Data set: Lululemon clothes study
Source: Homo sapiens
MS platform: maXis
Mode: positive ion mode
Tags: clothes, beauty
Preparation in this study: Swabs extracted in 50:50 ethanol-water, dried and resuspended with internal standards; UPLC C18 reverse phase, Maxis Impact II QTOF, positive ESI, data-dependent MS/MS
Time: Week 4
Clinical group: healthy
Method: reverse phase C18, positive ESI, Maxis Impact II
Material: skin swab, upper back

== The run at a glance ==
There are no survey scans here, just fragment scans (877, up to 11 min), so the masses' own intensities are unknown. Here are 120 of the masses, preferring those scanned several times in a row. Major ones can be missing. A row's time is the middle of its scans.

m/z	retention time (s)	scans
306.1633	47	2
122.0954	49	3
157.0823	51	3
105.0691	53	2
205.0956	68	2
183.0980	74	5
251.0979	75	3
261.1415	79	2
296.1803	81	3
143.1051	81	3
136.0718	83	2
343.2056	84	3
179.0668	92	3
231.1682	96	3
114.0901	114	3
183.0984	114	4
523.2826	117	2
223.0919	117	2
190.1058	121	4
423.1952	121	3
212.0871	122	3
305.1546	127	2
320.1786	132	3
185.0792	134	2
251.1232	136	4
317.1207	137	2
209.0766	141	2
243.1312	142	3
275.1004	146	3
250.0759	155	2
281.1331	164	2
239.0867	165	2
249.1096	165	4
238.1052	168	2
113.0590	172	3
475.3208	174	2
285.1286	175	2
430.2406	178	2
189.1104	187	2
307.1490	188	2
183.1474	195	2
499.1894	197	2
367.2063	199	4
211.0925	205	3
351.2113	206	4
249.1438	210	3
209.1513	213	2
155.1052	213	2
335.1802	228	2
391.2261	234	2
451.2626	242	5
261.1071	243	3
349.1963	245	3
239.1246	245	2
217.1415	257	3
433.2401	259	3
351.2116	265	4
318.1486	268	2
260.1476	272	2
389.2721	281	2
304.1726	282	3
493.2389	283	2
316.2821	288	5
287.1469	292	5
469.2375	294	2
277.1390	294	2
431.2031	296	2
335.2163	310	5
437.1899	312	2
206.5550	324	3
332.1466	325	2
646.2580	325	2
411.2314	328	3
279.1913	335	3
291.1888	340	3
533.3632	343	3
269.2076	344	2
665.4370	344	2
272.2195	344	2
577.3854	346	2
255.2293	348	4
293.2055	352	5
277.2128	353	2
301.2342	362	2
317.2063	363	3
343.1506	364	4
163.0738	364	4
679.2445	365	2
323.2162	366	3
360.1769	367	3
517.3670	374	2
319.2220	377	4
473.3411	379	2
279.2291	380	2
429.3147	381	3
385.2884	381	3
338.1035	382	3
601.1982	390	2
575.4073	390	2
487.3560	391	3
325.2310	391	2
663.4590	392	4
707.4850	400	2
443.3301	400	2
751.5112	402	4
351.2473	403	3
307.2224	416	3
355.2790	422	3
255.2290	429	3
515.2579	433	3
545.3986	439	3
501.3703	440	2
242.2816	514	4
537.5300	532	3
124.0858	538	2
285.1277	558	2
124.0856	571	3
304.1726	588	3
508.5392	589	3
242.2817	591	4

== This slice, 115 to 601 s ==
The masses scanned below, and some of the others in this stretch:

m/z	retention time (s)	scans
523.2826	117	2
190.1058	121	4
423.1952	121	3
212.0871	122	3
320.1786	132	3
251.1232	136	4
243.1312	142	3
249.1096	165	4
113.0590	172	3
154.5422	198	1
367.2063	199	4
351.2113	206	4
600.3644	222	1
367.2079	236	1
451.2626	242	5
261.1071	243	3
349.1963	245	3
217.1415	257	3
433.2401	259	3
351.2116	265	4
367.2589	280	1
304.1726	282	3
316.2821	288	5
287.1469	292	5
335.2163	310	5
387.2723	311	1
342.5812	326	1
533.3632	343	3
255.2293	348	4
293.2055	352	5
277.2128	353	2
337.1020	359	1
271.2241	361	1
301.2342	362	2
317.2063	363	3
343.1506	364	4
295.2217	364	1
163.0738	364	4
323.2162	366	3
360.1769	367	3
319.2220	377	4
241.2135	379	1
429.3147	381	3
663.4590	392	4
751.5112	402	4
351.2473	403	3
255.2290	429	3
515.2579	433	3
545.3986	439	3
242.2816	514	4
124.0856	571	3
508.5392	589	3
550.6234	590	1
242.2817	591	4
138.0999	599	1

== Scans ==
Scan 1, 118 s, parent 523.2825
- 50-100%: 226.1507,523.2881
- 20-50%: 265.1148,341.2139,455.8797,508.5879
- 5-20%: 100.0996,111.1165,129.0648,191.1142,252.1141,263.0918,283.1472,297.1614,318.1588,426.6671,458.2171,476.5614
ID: Fragments with one fitting formula: 111.1165 C8H15+.

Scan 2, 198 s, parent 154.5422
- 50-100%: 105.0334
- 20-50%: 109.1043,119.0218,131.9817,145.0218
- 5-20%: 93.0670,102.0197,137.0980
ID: Unknown.

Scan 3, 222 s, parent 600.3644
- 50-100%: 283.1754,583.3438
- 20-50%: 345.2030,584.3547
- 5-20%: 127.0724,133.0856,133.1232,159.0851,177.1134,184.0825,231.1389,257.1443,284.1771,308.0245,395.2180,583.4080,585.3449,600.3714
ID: Precursor loses NH3 to 583.3438. Fragments with one fitting formula: 133.1232 C7H17O2+.

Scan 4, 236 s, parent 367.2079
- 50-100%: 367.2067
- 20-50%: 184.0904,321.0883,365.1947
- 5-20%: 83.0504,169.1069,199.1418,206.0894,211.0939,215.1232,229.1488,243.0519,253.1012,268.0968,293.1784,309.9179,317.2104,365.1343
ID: Best ion formula, uncertain: C18H32NaO6+. The call may need more than this one scan.

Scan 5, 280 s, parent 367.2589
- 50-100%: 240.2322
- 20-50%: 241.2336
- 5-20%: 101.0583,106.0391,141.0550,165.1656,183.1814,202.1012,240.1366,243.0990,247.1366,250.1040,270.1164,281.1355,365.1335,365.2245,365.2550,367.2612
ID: Best ion formula, uncertain: C18H36N2NaO4+. Another ion of the same compound would help confirm this.
Annotated peaks:
- 101.0583 C5H9O2+
- 141.0550 C7H9O3+
- 165.1656 C12H21+
- 240.2322 C15H30NO+
- 367.2612 precursor

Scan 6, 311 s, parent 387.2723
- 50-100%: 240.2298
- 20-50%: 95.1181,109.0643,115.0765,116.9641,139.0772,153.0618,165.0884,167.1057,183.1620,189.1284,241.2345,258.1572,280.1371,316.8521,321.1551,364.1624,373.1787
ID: Best ion formula, uncertain: C19H40NaO6+. Another ion of the same compound would help confirm this. Some main peaks are unassigned, so the spectrum may be mixed.

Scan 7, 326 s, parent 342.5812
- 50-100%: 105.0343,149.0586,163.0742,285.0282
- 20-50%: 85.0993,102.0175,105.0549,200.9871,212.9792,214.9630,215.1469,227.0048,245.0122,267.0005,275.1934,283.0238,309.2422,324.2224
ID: Fragments with one fitting formula: 102.0175 C3H4NO3+.

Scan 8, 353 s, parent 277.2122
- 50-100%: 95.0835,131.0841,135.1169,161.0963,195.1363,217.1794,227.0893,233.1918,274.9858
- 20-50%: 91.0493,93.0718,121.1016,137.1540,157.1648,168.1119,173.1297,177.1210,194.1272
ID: Best ion formula, uncertain: C16H30NaO2+. Another ion of the same compound would help confirm this.

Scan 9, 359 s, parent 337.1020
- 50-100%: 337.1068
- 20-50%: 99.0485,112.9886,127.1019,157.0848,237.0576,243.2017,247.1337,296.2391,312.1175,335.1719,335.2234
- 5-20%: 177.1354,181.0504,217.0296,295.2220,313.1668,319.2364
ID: Best ion formula, uncertain: C18H18NaO5+. Another ion of the same compound would help confirm this. Some main peaks are unassigned, so the spectrum may be mixed.

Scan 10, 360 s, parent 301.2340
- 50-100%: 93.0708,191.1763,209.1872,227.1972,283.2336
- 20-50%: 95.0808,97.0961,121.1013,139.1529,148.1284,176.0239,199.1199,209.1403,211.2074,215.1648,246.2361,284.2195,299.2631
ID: Best ion formula, uncertain: C17H33O4+. This scan alone may not settle the call. Some main peaks are unassigned, so the spectrum may be mixed.

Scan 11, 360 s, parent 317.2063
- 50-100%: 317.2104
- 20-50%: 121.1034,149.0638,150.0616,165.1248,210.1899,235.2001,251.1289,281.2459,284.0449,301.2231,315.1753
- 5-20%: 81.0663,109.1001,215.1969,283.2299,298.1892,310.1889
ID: Best ion formula, uncertain: C18H30NaO3+. Another ion of the same compound would help confirm this. Some main peaks are unassigned, so the spectrum may be mixed.

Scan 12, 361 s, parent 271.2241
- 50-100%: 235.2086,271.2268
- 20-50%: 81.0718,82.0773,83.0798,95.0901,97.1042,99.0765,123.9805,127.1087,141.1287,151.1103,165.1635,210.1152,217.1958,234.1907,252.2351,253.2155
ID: Best ion formula, uncertain: C16H31O3+. This scan alone may not settle the call. Some main peaks are unassigned, so the spectrum may be mixed.

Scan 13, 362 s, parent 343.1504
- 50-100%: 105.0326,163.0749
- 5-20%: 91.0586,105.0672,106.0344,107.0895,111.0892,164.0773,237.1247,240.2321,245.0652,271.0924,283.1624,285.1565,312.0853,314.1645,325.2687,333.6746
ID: Tentatively Di(propylene glycol) dibenzoate, CC(COCC(C)OC(=O)c1ccccc1)OC(=O)c1ccccc1 (C20H22O5, [M+H]+). This scan alone may not settle the call.
Ranked candidates for C20H22O5 [M+H]+:
- Di(propylene glycol) dibenzoate, CC(COCC(C)OC(=O)c1ccccc1)OC(=O)c1ccccc1 (0.50)
- 2-(2-benzoyloxypropoxy)propyl benzoate, CC(COC(=O)c1ccccc1)OCC(C)OC(=O)c1ccccc1 (0.08)
- 3-(3-benzoyloxypropoxy)propyl benzoate, O=C(OCCCOCCCOC(=O)c1ccccc1)c1ccccc1 (0.06)
- 3-(2-benzoyloxypropoxy)propyl benzoate, CC(COCCCOC(=O)c1ccccc1)OC(=O)c1ccccc1 (0.03)
- not listed (0.33)
Annotated peaks:
- 105.0326 C7H5O+
- 163.0749 C10H11O2+
- 237.1247 C17H17O+

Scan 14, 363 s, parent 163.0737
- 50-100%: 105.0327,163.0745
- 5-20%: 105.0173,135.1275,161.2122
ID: Best ion formula, uncertain: C10H11O2+. May be an in-source fragment.
Annotated peaks:
- 105.0327 C7H5O+
- 163.0745 precursor

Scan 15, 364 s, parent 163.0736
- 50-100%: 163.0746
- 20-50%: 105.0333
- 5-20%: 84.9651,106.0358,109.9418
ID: Best ion formula, uncertain: C10H11O2+. May be an in-source fragment.
Annotated peaks:
- 105.0333 C7H5O+
- 163.0746 precursor

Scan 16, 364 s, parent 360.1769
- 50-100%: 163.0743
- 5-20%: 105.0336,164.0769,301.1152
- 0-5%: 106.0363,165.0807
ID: Appears at about the same time as scan 13, and the two masses fit one molecule, C20H22O5, as [M+H]+ there and [M+NH4]+ here. That would make the ion C20H26NO5+.
Annotated peaks:
- 105.0336 C7H5O+
- 163.0743 C10H11O2+

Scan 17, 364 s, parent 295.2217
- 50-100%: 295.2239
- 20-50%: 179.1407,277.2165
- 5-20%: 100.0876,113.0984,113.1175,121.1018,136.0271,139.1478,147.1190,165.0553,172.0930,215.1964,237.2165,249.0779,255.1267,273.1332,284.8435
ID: Fragments with one fitting formula: 139.1478 C10H19+, 121.1018 C9H13+.

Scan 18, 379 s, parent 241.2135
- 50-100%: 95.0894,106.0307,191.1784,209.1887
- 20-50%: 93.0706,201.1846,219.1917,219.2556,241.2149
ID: Tentatively the lipid FA 14:1 methyl ester (C15H28O2, [M+H]+).
Annotated peaks:
- 93.0706 C7H9+
- 191.1784 C14H23+
- 201.1846 C12H25O2+
- 209.1887 C14H25O+
- 241.2149 precursor

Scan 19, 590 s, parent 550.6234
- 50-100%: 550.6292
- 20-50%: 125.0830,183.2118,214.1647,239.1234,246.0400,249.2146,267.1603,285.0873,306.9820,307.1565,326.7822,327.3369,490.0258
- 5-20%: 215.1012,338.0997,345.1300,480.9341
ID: Best ion formula, uncertain: C38H80N+. This scan alone may not settle the call. Some main peaks are unassigned, so the spectrum may be mixed.

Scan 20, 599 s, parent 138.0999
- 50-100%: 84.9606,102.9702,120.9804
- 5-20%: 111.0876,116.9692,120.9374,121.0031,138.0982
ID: Reads as inorganic or metal-containing ion.

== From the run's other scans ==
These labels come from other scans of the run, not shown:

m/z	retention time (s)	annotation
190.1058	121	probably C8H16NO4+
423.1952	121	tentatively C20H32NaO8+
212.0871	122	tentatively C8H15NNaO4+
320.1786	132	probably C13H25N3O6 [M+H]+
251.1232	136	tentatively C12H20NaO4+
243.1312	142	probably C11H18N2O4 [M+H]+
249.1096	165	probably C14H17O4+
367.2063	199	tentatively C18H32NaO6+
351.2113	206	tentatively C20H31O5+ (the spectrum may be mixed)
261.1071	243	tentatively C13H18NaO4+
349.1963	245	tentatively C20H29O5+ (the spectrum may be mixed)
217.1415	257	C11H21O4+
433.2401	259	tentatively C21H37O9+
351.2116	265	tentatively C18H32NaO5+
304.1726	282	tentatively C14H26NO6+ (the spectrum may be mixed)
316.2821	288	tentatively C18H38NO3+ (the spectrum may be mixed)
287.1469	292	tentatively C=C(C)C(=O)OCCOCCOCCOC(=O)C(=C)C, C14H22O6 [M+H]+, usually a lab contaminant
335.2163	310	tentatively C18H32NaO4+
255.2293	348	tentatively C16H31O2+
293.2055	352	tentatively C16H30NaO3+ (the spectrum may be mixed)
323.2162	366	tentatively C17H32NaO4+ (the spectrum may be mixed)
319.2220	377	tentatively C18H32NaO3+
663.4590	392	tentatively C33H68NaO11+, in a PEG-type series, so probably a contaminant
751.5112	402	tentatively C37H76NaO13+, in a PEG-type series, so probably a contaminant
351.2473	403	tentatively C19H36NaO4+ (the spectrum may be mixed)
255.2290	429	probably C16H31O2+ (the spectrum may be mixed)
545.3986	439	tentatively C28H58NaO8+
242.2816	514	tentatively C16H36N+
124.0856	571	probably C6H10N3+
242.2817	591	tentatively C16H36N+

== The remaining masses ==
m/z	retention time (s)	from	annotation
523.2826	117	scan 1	unassigned
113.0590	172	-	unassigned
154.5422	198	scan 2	unassigned
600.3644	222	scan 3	unassigned
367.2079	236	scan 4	tentatively C18H32NaO6+
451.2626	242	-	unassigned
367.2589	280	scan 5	tentatively C18H36N2NaO4+
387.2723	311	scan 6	tentatively C19H40NaO6+ (the spectrum may be mixed)
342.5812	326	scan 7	unassigned
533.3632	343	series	probably a PEG-type polymer or detergent, in a series with steps of C2H4O
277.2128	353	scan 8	tentatively C16H30NaO2+
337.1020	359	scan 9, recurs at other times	tentatively C18H18NaO5+ (the spectrum may be mixed) (perhaps background, or a peak's tail)
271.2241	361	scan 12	tentatively C16H31O3+ (the spectrum may be mixed)
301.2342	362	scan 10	tentatively C17H33O4+ (the spectrum may be mixed)
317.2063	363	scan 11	tentatively C18H30NaO3+ (the spectrum may be mixed)
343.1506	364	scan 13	tentatively Di(propylene glycol) dibenzoate, C20H22O5 [M+H]+, usually a lab contaminant
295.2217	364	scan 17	unassigned
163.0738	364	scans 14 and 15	tentatively C10H11O2+
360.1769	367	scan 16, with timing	probably [M+NH4]+ of the molecule that gives 343.1506 (tentatively Di(propylene glycol) dibenzoate), usually a lab contaminant
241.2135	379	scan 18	tentatively FA 14:1 methyl ester, C15H28O2 [M+H]+
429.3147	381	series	probably a PEG-type polymer or detergent, in a series with steps of C2H4O
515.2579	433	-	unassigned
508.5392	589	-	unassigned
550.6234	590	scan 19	tentatively C38H80N+ (the spectrum may be mixed)
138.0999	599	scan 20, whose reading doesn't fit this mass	unassigned

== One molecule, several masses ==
- At 364 s, 2 masses probably come from one molecule, tentatively Di(propylene glycol) dibenzoate (C20H22O5), usually a lab contaminant: 343.1506 [M+H]+ and 360.1769 [M+NH4]+.